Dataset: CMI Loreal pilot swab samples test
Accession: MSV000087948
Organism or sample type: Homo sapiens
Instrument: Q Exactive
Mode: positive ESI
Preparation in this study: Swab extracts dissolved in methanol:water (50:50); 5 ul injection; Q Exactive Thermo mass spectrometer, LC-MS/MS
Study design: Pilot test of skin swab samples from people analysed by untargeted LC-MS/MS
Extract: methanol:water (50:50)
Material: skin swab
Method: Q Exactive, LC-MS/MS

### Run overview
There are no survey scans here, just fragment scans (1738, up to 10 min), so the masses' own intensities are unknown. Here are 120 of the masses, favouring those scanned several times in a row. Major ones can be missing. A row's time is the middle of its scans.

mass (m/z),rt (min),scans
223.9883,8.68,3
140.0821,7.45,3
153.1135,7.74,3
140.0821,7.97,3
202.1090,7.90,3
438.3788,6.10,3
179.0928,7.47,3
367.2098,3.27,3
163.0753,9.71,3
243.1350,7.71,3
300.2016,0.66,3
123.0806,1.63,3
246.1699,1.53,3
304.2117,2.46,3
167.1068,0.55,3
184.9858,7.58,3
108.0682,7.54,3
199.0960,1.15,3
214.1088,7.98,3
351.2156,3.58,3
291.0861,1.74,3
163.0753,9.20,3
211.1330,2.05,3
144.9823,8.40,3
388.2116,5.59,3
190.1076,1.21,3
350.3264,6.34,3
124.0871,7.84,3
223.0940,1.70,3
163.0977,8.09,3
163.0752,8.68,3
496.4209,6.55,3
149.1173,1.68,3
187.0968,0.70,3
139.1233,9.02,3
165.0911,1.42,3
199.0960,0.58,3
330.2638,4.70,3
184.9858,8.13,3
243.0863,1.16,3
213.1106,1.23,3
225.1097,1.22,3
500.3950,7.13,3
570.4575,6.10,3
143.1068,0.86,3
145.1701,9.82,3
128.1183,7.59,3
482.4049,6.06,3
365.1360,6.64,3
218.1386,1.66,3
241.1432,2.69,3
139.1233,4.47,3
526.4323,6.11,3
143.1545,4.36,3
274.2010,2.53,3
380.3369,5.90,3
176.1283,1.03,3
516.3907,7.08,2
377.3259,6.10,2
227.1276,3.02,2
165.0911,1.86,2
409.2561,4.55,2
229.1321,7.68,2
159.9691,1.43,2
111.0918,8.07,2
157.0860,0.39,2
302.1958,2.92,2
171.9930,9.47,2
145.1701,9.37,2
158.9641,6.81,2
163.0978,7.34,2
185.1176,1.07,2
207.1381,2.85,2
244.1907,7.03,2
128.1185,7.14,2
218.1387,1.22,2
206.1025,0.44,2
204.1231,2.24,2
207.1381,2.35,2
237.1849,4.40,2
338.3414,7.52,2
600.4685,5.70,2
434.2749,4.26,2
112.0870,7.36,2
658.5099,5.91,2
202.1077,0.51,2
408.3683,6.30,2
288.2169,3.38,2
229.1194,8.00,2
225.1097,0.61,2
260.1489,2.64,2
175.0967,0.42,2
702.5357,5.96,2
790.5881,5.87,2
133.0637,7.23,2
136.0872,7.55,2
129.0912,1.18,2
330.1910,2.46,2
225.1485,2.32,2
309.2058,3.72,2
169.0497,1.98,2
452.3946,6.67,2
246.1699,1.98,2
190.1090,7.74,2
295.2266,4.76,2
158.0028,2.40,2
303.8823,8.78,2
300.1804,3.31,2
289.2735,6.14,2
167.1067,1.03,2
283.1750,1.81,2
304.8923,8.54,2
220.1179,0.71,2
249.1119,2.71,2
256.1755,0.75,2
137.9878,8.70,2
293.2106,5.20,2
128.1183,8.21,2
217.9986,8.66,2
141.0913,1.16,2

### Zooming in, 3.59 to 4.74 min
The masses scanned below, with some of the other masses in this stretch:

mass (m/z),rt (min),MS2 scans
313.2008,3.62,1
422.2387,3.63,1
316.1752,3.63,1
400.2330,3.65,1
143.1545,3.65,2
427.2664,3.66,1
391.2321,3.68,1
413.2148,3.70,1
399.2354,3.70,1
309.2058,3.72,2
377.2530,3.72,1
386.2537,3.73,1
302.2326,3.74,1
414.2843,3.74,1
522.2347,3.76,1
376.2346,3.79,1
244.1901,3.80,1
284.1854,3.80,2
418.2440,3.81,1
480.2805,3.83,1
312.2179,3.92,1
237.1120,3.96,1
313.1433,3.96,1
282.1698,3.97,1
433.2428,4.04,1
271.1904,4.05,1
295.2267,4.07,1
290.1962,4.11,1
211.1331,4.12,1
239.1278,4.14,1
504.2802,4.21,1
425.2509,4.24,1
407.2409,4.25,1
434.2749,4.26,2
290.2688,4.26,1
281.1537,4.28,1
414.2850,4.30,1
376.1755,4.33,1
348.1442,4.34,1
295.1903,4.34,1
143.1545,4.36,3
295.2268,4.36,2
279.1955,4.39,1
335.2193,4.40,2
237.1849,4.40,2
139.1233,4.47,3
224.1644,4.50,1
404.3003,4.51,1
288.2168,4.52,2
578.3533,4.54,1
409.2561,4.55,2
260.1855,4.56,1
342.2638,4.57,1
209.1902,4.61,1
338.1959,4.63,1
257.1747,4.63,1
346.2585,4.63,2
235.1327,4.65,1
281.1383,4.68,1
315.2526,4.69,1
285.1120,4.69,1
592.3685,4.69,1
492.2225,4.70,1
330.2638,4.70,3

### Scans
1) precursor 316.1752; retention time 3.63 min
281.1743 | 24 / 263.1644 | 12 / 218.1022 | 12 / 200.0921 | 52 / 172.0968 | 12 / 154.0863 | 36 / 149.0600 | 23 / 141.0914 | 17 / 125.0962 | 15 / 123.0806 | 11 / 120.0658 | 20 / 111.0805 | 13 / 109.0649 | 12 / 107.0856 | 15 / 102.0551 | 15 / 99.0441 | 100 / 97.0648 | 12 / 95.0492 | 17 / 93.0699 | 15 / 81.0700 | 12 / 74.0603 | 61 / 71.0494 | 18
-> Ion C15H26NO6+, likely [M+H]+ of C15H25NO6; structure open.
Fragment ions:
- m/z 218.1022 C9H16NO5+ (C6H10O lost)
- m/z 200.0921 C9H14NO4+ (C6H12O2 lost)
- m/z 172.0968 C8H14NO3+ (C7H12O3 lost)
- m/z 154.0863 C8H12NO2+ (C7H14O4 lost)
- m/z 149.0600 C9H9O2+
- m/z 141.0914 C8H13O2+ (C7H13NO4 lost)
- m/z 125.0962 C8H13O+ (C7H13NO5 lost)
- m/z 123.0806 C8H11O+ (C7H15NO5 lost)
- m/z 120.0658 C4H10NO3+ (C11H16O3 lost)
- m/z 111.0805 C7H11O+
- m/z 109.0649 C7H9O+
- m/z 107.0856 C8H11+
- m/z 102.0551 C4H8NO2+
- m/z 99.0441 C5H7O2+
- m/z 97.0648 C6H9O+
- m/z 95.0492 C6H7O+
- m/z 93.0699 C7H9+
- m/z 81.0700 C6H9+
- m/z 74.0603 C3H8NO+
- m/z 71.0494 C4H7O+

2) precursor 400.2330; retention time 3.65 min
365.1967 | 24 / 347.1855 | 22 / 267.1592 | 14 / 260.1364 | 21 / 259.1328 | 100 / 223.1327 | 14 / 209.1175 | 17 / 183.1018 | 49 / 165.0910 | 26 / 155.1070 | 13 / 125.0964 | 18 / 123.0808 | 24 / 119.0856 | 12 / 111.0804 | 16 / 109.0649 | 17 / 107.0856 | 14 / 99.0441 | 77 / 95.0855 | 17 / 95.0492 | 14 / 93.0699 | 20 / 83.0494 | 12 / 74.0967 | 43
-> Tentative composition C20H34NO7+. This scan alone may not settle the call.
Fragment ions:
- m/z 365.1967 C20H29O6+ (H2O + NH3 lost)
- m/z 347.1855 C20H27O5+ (2 H2O + NH3 lost)
- m/z 267.1592 C15H23O4+ (C5H11NO3 lost)
- m/z 223.1327 C13H19O3+ (C7H15NO4 lost)
- m/z 209.1175 C12H17O3+ (C8H17NO4 lost)
- m/z 183.1018 C10H15O3+
- m/z 165.0910 C10H13O2+
- m/z 155.1070 C9H15O2+
- m/z 125.0964 C8H13O+
- m/z 123.0808 C8H11O+
- m/z 119.0856 C9H11+
- m/z 111.0804 C7H11O+
- m/z 109.0649 C7H9O+
- m/z 107.0856 C8H11+
- m/z 99.0441 C5H7O2+
- m/z 95.0855 C7H11+
- m/z 95.0492 C6H7O+
- m/z 93.0699 C7H9+
- m/z 83.0494 C5H7O+

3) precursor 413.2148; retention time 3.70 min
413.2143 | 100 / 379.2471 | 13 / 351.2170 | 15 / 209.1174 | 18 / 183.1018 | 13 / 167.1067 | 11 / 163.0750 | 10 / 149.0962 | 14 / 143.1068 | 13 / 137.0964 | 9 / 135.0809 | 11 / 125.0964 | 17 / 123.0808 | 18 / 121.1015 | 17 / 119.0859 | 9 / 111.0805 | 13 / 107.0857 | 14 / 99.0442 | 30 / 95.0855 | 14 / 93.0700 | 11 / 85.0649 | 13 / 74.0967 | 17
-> Ion C19H34NaO8+, likely [M+Na]+ of C19H34O8; structure open. This ion alone may not settle the call.
Fragment ions:
- m/z 413.2143 C19H34NaO8+ (precursor)
- m/z 209.1174 C12H17O3+
- m/z 183.1018 C10H15O3+
- m/z 167.1067 C10H15O2+
- m/z 163.0750 C10H11O2+
- m/z 149.0962 C10H13O+
- m/z 143.1068 C8H15O2+
- m/z 137.0964 C9H13O+
- m/z 135.0809 C9H11O+
- m/z 125.0964 C8H13O+
- m/z 123.0808 C8H11O+
- m/z 121.1015 C9H13+
- m/z 119.0859 C9H11+
- m/z 111.0805 C7H11O+
- m/z 107.0857 C8H11+
- m/z 99.0442 C5H7O2+
- m/z 95.0855 C7H11+
- m/z 93.0700 C7H9+
- m/z 85.0649 C5H9O+

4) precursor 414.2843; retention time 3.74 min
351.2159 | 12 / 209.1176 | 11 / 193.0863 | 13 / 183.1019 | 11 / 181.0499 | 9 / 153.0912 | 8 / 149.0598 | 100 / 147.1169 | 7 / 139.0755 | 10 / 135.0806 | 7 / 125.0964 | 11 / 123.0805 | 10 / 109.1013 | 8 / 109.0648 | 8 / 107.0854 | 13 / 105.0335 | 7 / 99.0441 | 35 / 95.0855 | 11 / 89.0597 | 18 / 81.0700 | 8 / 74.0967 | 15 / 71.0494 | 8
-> Tentative composition C22H40NO6+.
Fragment ions:
- m/z 351.2159 C20H31O5+
- m/z 209.1176 C12H17O3+
- m/z 193.0863 C11H13O3+
- m/z 183.1019 C10H15O3+
- m/z 181.0499 C9H9O4+
- m/z 153.0912 C9H13O2+
- m/z 149.0598 C9H9O2+
- m/z 147.1169 C11H15+
- m/z 139.0755 C8H11O2+
- m/z 135.0806 C9H11O+
- m/z 125.0964 C8H13O+
- m/z 123.0805 C8H11O+
- m/z 109.1013 C8H13+
- m/z 109.0648 C7H9O+
- m/z 107.0854 C8H11+
- m/z 105.0335 C7H5O+
- m/z 99.0441 C5H7O2+
- m/z 95.0855 C7H11+
- m/z 81.0700 C6H9+
- m/z 71.0494 C4H7O+

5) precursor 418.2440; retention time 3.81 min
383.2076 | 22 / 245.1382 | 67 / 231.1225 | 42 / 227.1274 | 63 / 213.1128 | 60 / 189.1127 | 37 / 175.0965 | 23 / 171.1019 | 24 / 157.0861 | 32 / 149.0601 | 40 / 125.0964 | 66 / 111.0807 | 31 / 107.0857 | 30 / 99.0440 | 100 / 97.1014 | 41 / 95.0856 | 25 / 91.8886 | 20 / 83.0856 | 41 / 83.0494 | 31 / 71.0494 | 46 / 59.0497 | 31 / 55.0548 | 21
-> Tentative composition C20H36NO8+.
Fragment ions:
- m/z 383.2076 C20H31O7+ (H2O + NH3 lost)
- m/z 245.1382 C12H21O5+ (C8H15NO3 lost)
- m/z 231.1225 C11H19O5+ (C9H17NO3 lost)
- m/z 227.1274 C12H19O4+ (C8H17NO4 lost)
- m/z 213.1128 C11H17O4+
- m/z 189.1127 C9H17O4+
- m/z 175.0965 C8H15O4+
- m/z 171.1019 C9H15O3+
- m/z 157.0861 C8H13O3+
- m/z 149.0601 C9H9O2+
- m/z 125.0964 C8H13O+
- m/z 111.0807 C7H11O+
- m/z 107.0857 C8H11+
- m/z 99.0440 C5H7O2+
- m/z 97.1014 C7H13+
- m/z 95.0856 C7H11+
- m/z 83.0856 C6H11+
- m/z 83.0494 C5H7O+
- m/z 71.0494 C4H7O+
- m/z 59.0497 C3H7O+
- m/z 55.0548 C4H7+

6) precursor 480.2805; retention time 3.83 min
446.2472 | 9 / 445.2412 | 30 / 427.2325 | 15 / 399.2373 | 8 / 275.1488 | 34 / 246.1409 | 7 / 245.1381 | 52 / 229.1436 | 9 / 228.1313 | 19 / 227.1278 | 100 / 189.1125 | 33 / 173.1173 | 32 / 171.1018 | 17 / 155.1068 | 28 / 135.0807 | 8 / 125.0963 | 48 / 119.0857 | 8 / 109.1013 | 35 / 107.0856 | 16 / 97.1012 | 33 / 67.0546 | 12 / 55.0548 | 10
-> Tentative composition C22H42NO10+.
Fragment ions:
- m/z 427.2325 C22H35O8+ (2 H2O + NH3 lost)
- m/z 399.2373 C21H35O7+
- m/z 275.1488 C13H23O6+
- m/z 245.1381 C12H21O5+
- m/z 229.1436 C12H21O4+
- m/z 227.1278 C12H19O4+
- m/z 189.1125 C9H17O4+
- m/z 173.1173 C9H17O3+
- m/z 171.1018 C9H15O3+
- m/z 155.1068 C9H15O2+
- m/z 135.0807 C9H11O+
- m/z 125.0963 C8H13O+
- m/z 119.0857 C9H11+
- m/z 109.1013 C8H13+
- m/z 107.0856 C8H11+
- m/z 97.1012 C7H13+
- m/z 67.0546 C5H7+
- m/z 55.0548 C4H7+

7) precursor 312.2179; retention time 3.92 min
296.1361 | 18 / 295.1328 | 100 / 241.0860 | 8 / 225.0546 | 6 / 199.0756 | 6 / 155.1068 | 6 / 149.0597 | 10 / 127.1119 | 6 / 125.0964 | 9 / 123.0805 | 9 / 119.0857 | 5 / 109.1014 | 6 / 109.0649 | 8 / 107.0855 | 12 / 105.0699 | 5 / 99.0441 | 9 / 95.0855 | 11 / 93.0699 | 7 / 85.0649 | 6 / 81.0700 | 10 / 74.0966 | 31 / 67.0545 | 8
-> Low-mass fragments fit 155.1068 C9H15O2+, 127.1119 C8H15O+, 125.0964 C8H13O+, 123.0805 C8H11O+, 119.0857 C9H11+, 109.1014 C8H13+, 109.0649 C7H9O+, 107.0855 C8H11+, 105.0699 C8H9+, 99.0441 C5H7O2+, 95.0855 C7H11+, 93.0699 C7H9+, 85.0649 C5H9O+, 81.0700 C6H9+, 74.0966 C4H12N+, 67.0545 C5H7+.

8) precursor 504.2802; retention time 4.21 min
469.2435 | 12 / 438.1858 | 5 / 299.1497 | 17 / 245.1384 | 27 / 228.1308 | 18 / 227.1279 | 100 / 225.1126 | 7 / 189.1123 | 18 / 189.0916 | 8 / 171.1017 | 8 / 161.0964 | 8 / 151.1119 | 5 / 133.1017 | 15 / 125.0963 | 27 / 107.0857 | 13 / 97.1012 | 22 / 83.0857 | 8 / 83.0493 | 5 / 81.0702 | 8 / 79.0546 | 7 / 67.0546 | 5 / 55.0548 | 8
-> Tentative formulas, best first: C24H42NO10+, score 0.88. If right, neutral C24H38O10, [M+NH4]+. Assuming C24H42NO10+: peaks explained: 469.2435 C24H37O9+, 299.1497 C15H23O6+, 245.1384 C12H21O5+, 227.1279 C12H19O4+, 225.1126 C12H17O4+, 189.1123 C9H17O4+, 189.0916 C12H13O2+, 171.1017 C9H15O3+, 161.0964 C11H13O+, 151.1119 C10H15O+, 133.1017 C10H13+, 125.0963 C8H13O+, 107.0857 C8H11+, 97.1012 C7H13+, 83.0857 C6H11+, 83.0493 C5H7O+, 81.0702 C6H9+, 79.0546 C6H7+, 67.0546 C5H7+, 55.0548 C4H7+. Neutral losses: H2O + NH3 to 469.2435.

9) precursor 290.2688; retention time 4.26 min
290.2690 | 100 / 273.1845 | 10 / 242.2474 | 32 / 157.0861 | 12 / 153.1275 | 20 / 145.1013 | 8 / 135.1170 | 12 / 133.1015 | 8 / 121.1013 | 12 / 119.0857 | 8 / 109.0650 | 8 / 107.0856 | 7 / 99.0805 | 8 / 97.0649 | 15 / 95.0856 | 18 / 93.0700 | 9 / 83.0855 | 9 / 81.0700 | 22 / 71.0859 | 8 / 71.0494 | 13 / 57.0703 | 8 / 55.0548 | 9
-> Composition C16H36NO3+; not identified further. This scan alone may not settle the call.
Fragment ions:
- m/z 290.2690 C16H36NO3+ (precursor)
- m/z 242.2474 C15H32NO+ (CH4O2 lost)
- m/z 153.1275 C10H17O+
- m/z 135.1170 C10H15+
- m/z 133.1015 C10H13+
- m/z 121.1013 C9H13+
- m/z 119.0857 C9H11+
- m/z 109.0650 C7H9O+
- m/z 107.0856 C8H11+
- m/z 99.0805 C6H11O+
- m/z 97.0649 C6H9O+
- m/z 95.0856 C7H11+
- m/z 93.0700 C7H9+
- m/z 83.0855 C6H11+
- m/z 81.0700 C6H9+
- m/z 71.0859 C5H11+
- m/z 71.0494 C4H7O+
- m/z 57.0703 C4H9+
- m/z 55.0548 C4H7+

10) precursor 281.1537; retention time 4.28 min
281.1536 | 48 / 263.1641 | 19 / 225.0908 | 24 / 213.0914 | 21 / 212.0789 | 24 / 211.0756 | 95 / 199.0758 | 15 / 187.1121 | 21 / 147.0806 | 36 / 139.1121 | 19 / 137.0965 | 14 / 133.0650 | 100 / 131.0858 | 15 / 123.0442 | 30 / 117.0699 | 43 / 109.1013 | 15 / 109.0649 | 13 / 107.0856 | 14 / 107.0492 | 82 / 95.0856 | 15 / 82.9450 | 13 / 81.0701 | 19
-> Ion C19H21O2+, likely [M+H]+ of C19H20O2; structure open.
Fragment ions:
- m/z 281.1536 C19H21O2+ (precursor)
- m/z 225.0908 C15H13O2+ (C4H8 lost)
- m/z 213.0914 C14H13O2+ (C5H8 lost)
- m/z 211.0756 C14H11O2+ (C5H10 lost)
- m/z 199.0758 C13H11O2+ (C6H10 lost)
- m/z 187.1121 C13H15O+ (C6H6O lost)
- m/z 147.0806 C10H11O+ (C9H10O lost)
- m/z 139.1121 C9H15O+ (C10H6O lost)
- m/z 137.0965 C9H13O+ (C10H8O lost)
- m/z 133.0650 C9H9O+ (C10H12O lost)
- m/z 131.0858 C10H11+ (C9H10O2 lost)
- m/z 123.0442 C7H7O2+ (C12H14 lost)
- m/z 117.0699 C9H9+ (C10H12O2 lost)
- m/z 109.1013 C8H13+ (C11H8O2 lost)
- m/z 109.0649 C7H9O+ (C12H12O lost)
- m/z 107.0856 C8H11+ (C11H10O2 lost)
- m/z 107.0492 C7H7O+ (C12H14O lost)
- m/z 95.0856 C7H11+ (C12H10O2 lost)
- m/z 81.0701 C6H9+
Chance of each structure for C19H20O2 [M+H]+:
- Oc1ccc2cc1Oc1ccc(cc1)CCCC=CCC2 (0.46)
- something else (0.54)

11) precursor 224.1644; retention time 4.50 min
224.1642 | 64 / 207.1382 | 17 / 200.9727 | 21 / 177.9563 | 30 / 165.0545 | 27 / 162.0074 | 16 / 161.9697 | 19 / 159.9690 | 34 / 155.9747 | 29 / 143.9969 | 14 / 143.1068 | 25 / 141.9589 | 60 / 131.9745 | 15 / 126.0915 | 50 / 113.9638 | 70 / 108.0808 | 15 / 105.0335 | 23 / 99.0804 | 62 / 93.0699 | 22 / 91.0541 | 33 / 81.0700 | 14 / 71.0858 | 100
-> Ion C13H22NO2+, likely [M+H]+ of C13H21NO2; structure open.
Fragment ions:
- m/z 224.1642 C13H22NO2+ (precursor)
- m/z 207.1382 C13H19O2+ (NH3 lost)
- m/z 143.1068 C8H15O2+ (C5H7N lost)
- m/z 126.0915 C7H12NO+ (C6H10O lost)
- m/z 108.0808 C7H10N+ (C6H12O2 lost)
- m/z 105.0335 C7H5O+
- m/z 99.0804 C6H11O+ (C7H11NO lost)
- m/z 93.0699 C7H9+ (C6H13NO2 lost)
- m/z 91.0541 C7H7+ (C6H15NO2 lost)
- m/z 81.0700 C6H9+ (C7H13NO2 lost)
- m/z 71.0858 C5H11+ (C8H11NO2 lost)

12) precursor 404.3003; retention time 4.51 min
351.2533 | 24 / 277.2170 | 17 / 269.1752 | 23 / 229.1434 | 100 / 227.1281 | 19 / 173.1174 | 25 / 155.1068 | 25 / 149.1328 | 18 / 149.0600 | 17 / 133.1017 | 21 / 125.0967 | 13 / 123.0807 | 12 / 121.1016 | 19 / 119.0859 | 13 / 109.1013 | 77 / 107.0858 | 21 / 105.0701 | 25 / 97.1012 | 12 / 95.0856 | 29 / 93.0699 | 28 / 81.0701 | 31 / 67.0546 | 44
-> Ion C21H42NO6+, likely [M+NH4]+ of C21H38O6; structure open.
Fragment ions:
- m/z 351.2533 C21H35O4+ (2 H2O + NH3 lost)
- m/z 277.2170 C18H29O2+
- m/z 229.1434 C12H21O4+ (C9H21NO2 lost)
- m/z 173.1174 C9H17O3+
- m/z 155.1068 C9H15O2+
- m/z 149.1328 C11H17+
- m/z 149.0600 C9H9O2+
- m/z 133.1017 C10H13+
- m/z 125.0967 C8H13O+
- m/z 123.0807 C8H11O+
- m/z 121.1016 C9H13+
- m/z 119.0859 C9H11+
- m/z 109.1013 C8H13+
- m/z 107.0858 C8H11+
- m/z 105.0701 C8H9+
- m/z 97.1012 C7H13+
- m/z 95.0856 C7H11+
- m/z 93.0699 C7H9+
- m/z 81.0701 C6H9+
- m/z 67.0546 C5H7+

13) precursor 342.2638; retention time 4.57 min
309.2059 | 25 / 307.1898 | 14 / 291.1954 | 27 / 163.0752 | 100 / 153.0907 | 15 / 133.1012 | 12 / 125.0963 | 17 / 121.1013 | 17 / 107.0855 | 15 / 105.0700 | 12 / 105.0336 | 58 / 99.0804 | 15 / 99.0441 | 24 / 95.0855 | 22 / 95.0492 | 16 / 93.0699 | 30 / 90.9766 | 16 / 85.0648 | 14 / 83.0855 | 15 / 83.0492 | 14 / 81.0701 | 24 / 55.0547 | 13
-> Tentative composition C19H36NO4+.
Fragment ions:
- m/z 163.0752 C10H11O2+
- m/z 153.0907 C9H13O2+ (C10H23NO2 lost)
- m/z 133.1012 C10H13+
- m/z 125.0963 C8H13O+
- m/z 121.1013 C9H13+
- m/z 107.0855 C8H11+
- m/z 105.0700 C8H9+
- m/z 105.0336 C7H5O+
- m/z 99.0804 C6H11O+
- m/z 99.0441 C5H7O2+
- m/z 95.0855 C7H11+
- m/z 95.0492 C6H7O+
- m/z 93.0699 C7H9+
- m/z 85.0648 C5H9O+
- m/z 83.0855 C6H11+
- m/z 83.0492 C5H7O+
- m/z 81.0701 C6H9+
- m/z 55.0547 C4H7+

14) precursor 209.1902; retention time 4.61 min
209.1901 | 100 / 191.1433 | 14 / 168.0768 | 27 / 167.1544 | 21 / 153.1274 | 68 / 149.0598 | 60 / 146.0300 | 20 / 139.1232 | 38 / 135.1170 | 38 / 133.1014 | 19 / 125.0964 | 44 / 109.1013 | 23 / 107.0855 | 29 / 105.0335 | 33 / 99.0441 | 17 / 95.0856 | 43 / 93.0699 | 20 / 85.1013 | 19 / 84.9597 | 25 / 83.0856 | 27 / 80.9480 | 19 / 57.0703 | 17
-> Composition C14H25O+; not identified further.
Fragment ions:
- m/z 209.1901 C14H25O+ (precursor)
- m/z 153.1274 C10H17O+ (C4H8 lost)
- m/z 135.1170 C10H15+ (C4H10O lost)
- m/z 125.0964 C8H13O+ (C6H12 lost)
- m/z 109.1013 C8H13+ (C6H12O lost)
- m/z 107.0855 C8H11+ (C6H14O lost)
- m/z 95.0856 C7H11+ (C7H14O lost)
- m/z 93.0699 C7H9+ (C7H16O lost)
- m/z 85.1013 C6H13+ (C8H12O lost)
- m/z 83.0856 C6H11+ (C8H14O lost)
- m/z 57.0703 C4H9+ (C10H16O lost)

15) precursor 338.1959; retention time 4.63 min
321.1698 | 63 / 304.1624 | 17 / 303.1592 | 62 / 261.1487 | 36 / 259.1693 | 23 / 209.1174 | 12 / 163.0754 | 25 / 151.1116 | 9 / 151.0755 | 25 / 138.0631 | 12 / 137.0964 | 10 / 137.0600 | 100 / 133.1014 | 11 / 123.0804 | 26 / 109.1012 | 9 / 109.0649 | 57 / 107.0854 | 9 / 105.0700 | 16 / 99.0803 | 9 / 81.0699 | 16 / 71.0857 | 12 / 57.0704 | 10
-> Composition C18H28NO5+; not identified further.
Fragment ions:
- m/z 321.1698 C18H25O5+ (NH3 lost)
- m/z 303.1592 C18H23O4+ (H2O + NH3 lost)
- m/z 261.1487 C16H21O3+ (C2H7NO2 lost)
- m/z 259.1693 C17H23O2+ (CH5NO3 lost)
- m/z 209.1174 C12H17O3+ (C6H11NO2 lost)
- m/z 163.0754 C10H11O2+ (C8H17NO3 lost)
- m/z 151.1116 C10H15O+ (C8H13NO4 lost)
- m/z 151.0755 C9H11O2+ (C9H17NO3 lost)
- m/z 137.0964 C9H13O+
- m/z 137.0600 C8H9O2+
- m/z 133.1014 C10H13+
- m/z 123.0804 C8H11O+
- m/z 109.1012 C8H13+
- m/z 109.0649 C7H9O+
- m/z 107.0854 C8H11+
- m/z 105.0700 C8H9+
- m/z 99.0803 C6H11O+
- m/z 81.0699 C6H9+
- m/z 71.0857 C5H11+
- m/z 57.0704 C4H9+

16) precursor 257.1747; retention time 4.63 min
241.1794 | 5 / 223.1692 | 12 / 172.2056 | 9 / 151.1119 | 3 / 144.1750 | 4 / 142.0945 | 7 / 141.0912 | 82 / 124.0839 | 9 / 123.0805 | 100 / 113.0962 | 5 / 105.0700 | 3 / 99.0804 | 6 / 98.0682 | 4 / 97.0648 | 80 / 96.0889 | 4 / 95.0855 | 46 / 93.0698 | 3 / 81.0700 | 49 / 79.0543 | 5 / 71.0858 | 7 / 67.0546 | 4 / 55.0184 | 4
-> Ion C14H25O4+, likely [M+H]+ of C14H24O4; structure open.
Fragment ions:
- m/z 141.0912 C8H13O2+ (C6H12O2 lost)
- m/z 123.0805 C8H11O+ (C6H14O3 lost)
- m/z 113.0962 C7H13O+ (C7H12O3 lost)
- m/z 99.0804 C6H11O+ (C8H14O3 lost)
- m/z 97.0648 C6H9O+ (C8H16O3 lost)
- m/z 95.0855 C7H11+ (C7H14O4 lost)
- m/z 81.0700 C6H9+ (C8H16O4 lost)
- m/z 79.0543 C6H7+ (C8H18O4 lost)
- m/z 71.0858 C5H11+ (C9H14O4 lost)

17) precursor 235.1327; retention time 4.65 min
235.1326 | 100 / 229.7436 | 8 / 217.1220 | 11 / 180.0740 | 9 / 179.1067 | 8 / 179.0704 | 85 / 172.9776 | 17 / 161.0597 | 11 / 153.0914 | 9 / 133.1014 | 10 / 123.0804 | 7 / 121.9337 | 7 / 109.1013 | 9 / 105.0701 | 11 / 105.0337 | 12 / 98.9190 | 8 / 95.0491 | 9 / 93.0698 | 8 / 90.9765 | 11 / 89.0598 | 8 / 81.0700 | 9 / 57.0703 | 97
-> Ion C14H19O3+, likely [M+H]+ of C14H18O3; structure open.
Fragment ions:
- m/z 235.1326 C14H19O3+ (precursor)
- m/z 217.1220 C14H17O2+ (H2O lost)
- m/z 179.1067 C11H15O2+ (C3H4O lost)
- m/z 179.0704 C10H11O3+ (C4H8 lost)
- m/z 161.0597 C10H9O2+ (C4H10O lost)
- m/z 153.0914 C9H13O2+ (C5H6O lost)
- m/z 133.1014 C10H13+ (C4H6O3 lost)
- m/z 123.0804 C8H11O+ (C6H8O2 lost)
- m/z 109.1013 C8H13+ (C6H6O3 lost)
- m/z 105.0701 C8H9+ (C6H10O3 lost)
- m/z 105.0337 C7H5O+ (C7H14O2 lost)
- m/z 95.0491 C6H7O+ (C8H12O2 lost)
- m/z 93.0698 C7H9+ (C7H10O3 lost)
- m/z 81.0700 C6H9+ (C8H10O3 lost)
- m/z 57.0703 C4H9+ (C10H10O3 lost)
Chance of each structure for C14H18O3 [M+H]+:
- 7-tert-butyl-5,8-dihydroxy-3,4-dihydro-2H-naphthalen-1-one, CC(C)(C)c1cc(O)c2c(c1O)C(=O)CCC2 (0.09)
- 1-(3-acetyl-5-tert-butyl-2-hydroxyphenyl)ethanone, CC(=O)c1cc(C(C)(C)C)cc(C(C)=O)c1O (0.04)
- CC(C)(C)c1cc(C(=O)O)c(O)c2c1CCC2 (0.04)
- something else (0.83)

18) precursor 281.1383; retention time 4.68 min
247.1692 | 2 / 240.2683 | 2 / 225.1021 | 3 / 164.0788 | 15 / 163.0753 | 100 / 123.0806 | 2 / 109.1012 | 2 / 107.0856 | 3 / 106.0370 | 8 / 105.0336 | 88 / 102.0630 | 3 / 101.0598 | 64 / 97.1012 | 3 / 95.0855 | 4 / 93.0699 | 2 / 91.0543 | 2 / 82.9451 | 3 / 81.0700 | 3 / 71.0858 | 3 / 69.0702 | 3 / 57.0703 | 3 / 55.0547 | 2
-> Ion C15H21O5+, likely [M+H]+ of C15H20O5; structure open. Class: Benzene and substituted derivatives.
Fragment ions:
- m/z 163.0753 C10H11O2+ (C5H10O3 lost)
- m/z 105.0336 C7H5O+ (C8H16O4 lost)
- m/z 101.0598 C5H9O2+ (C10H12O3 lost)

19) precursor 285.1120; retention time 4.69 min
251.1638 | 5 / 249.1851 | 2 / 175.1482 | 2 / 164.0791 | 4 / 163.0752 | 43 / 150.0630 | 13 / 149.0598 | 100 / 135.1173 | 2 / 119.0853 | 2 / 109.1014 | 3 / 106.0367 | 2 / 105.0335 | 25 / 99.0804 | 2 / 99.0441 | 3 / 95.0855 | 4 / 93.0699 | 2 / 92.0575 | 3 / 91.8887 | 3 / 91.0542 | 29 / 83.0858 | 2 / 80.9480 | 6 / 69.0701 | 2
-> [M+H]+ of C17H16O4; best candidate, uncertain: 2-(2-phenylacetyl)oxyethyl benzoate, O=C(Cc1ccccc1)OCCOC(=O)c1ccccc1. Class: Benzene and substituted derivatives.
Fragment ions:
- m/z 163.0752 C10H11O2+ (C7H6O2 lost)
- m/z 149.0598 C9H9O2+ (C8H8O2 lost)
- m/z 105.0335 C7H5O+ (C10H12O3 lost)
- m/z 91.0542 C7H7+ (C10H10O4 lost)
Chance of each structure for C17H16O4 [M+H]+:
- 2-(2-phenylacetyl)oxyethyl benzoate, O=C(Cc1ccccc1)OCCOC(=O)c1ccccc1 (0.50)
- something else (0.50)

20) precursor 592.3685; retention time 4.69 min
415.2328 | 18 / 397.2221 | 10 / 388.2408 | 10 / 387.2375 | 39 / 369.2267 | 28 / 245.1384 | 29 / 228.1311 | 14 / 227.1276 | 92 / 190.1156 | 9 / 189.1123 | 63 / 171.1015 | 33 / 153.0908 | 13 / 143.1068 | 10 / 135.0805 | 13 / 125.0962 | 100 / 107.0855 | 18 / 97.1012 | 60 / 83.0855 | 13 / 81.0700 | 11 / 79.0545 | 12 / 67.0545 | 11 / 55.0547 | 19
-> Ion C29H54NO11+, likely [M+NH4]+ of C29H50O11; structure open.
Fragment ions:
- m/z 415.2328 C21H35O8+ (C8H19NO3 lost)
- m/z 387.2375 C20H35O7+
- m/z 369.2267 C20H33O6+
- m/z 245.1384 C12H21O5+
- m/z 227.1276 C12H19O4+
- m/z 189.1123 C9H17O4+
- m/z 171.1015 C9H15O3+
- m/z 153.0908 C9H13O2+
- m/z 143.1068 C8H15O2+
- m/z 135.0805 C9H11O+
- m/z 125.0962 C8H13O+
- m/z 107.0855 C8H11+
- m/z 97.1012 C7H13+
- m/z 83.0855 C6H11+
- m/z 81.0700 C6H9+
- m/z 79.0545 C6H7+
- m/z 67.0545 C5H7+
- m/z 55.0547 C4H7+

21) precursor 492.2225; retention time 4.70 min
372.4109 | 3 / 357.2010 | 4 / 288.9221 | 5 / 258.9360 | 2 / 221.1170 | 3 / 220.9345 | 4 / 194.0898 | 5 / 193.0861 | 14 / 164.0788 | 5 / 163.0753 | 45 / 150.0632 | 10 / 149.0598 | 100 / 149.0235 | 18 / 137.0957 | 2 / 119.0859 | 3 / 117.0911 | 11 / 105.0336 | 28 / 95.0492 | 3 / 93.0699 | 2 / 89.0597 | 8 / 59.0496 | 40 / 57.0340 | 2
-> Ion C25H34NO9+, likely [M+NH4]+ of C25H30O9; structure open. Class: Benzene and substituted derivatives.
Fragment ions:
- m/z 193.0861 C11H13O3+
- m/z 163.0753 C10H11O2+
- m/z 149.0598 C9H9O2+
- m/z 149.0235 C8H5O3+
- m/z 117.0911 C6H13O2+
- m/z 105.0336 C7H5O+
- m/z 89.0597 C4H9O2+
- m/z 59.0496 C3H7O+

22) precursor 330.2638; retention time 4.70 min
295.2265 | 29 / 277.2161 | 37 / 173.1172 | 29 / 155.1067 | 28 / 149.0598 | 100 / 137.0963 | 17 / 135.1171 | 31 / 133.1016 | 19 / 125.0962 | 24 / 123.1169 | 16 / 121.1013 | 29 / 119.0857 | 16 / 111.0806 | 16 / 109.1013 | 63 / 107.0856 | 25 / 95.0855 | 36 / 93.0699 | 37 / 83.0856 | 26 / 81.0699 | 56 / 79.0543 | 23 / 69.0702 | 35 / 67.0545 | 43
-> Composition C18H36NO4+; not identified further.
Fragment ions:
- m/z 295.2265 C18H31O3+ (H2O + NH3 lost)
- m/z 277.2161 C18H29O2+ (2 H2O + NH3 lost)
- m/z 173.1172 C9H17O3+ (C9H19NO lost)
- m/z 155.1067 C9H15O2+ (C9H21NO2 lost)
- m/z 149.0598 C9H9O2+
- m/z 137.0963 C9H13O+
- m/z 135.1171 C10H15+
- m/z 133.1016 C10H13+
- m/z 125.0962 C8H13O+
- m/z 123.1169 C9H15+
- m/z 121.1013 C9H13+
- m/z 119.0857 C9H11+
- m/z 111.0806 C7H11O+
- m/z 109.1013 C8H13+
- m/z 107.0856 C8H11+
- m/z 95.0855 C7H11+
- m/z 93.0699 C7H9+
- m/z 83.0856 C6H11+
- m/z 81.0699 C6H9+
- m/z 79.0543 C6H7+
- m/z 69.0702 C5H9+
- m/z 67.0545 C5H7+

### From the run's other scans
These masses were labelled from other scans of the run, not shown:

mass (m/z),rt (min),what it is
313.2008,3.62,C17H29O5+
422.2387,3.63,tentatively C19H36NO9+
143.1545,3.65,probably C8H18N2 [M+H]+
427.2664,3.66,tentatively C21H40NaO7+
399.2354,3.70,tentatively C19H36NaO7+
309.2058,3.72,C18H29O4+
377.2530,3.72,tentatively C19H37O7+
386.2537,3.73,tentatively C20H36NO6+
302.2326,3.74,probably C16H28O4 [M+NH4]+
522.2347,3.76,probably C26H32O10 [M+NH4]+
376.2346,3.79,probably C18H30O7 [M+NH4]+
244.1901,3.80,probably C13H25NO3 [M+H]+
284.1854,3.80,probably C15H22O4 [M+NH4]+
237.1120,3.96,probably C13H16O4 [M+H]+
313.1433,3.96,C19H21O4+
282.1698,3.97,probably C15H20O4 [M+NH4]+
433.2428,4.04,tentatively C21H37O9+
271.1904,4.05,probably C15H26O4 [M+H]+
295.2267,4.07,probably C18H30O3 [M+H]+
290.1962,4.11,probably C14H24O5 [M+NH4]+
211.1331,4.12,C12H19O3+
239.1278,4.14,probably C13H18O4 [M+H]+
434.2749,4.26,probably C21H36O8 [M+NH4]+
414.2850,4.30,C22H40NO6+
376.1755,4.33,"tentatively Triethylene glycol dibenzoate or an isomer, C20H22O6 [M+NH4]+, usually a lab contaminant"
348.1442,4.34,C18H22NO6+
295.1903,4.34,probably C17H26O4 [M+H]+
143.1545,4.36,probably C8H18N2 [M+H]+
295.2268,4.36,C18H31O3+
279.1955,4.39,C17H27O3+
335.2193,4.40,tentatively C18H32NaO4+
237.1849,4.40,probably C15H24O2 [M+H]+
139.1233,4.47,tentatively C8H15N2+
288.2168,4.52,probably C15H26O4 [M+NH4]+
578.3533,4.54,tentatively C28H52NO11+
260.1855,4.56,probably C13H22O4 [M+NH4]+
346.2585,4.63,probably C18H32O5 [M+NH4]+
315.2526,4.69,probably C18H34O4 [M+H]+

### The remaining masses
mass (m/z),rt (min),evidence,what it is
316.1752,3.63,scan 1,probably C15H25NO6 [M+H]+
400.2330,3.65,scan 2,tentatively C20H34NO7+
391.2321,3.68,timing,probably [M+H]+ of the molecule that gives 413.2148 (C19H34O8)
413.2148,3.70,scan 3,probably C19H34O8 [M+Na]+
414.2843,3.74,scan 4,tentatively C22H40NO6+
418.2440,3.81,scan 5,tentatively C20H36NO8+
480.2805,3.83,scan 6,tentatively C22H42NO10+
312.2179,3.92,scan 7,unassigned
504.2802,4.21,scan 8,unassigned
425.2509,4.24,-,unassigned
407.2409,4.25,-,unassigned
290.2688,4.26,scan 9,probably C16H36NO3+
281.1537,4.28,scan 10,probably C19H20O2 [M+H]+
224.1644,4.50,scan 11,probably C13H21NO2 [M+H]+
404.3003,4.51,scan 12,probably C21H38O6 [M+NH4]+
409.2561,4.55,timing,probably [M+Na]+ of the molecule that gives 404.3003 (C21H38O6)
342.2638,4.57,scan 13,tentatively C19H36NO4+
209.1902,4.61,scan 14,C14H25O+
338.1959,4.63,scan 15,C18H28NO5+
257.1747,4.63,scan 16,probably C14H24O4 [M+H]+
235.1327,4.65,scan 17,probably C14H18O3 [M+H]+
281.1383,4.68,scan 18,probably C15H20O5 [M+H]+
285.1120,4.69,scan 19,"tentatively 2-(2-phenylacetyl)oxyethyl benzoate, C17H16O4 [M+H]+"
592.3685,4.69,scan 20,probably C29H50O11 [M+NH4]+
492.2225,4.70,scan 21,probably C25H30O9 [M+NH4]+
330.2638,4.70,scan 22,C18H36NO4+

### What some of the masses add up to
- At 3.70 min, 2 masses probably come from one molecule, C19H34O8: 413.2148 [M+Na]+ and 391.2321 [M+H]+.
- At 4.51 min, 2 masses probably come from one molecule, C21H38O6: 404.3003 [M+NH4]+ and 409.2561 [M+Na]+.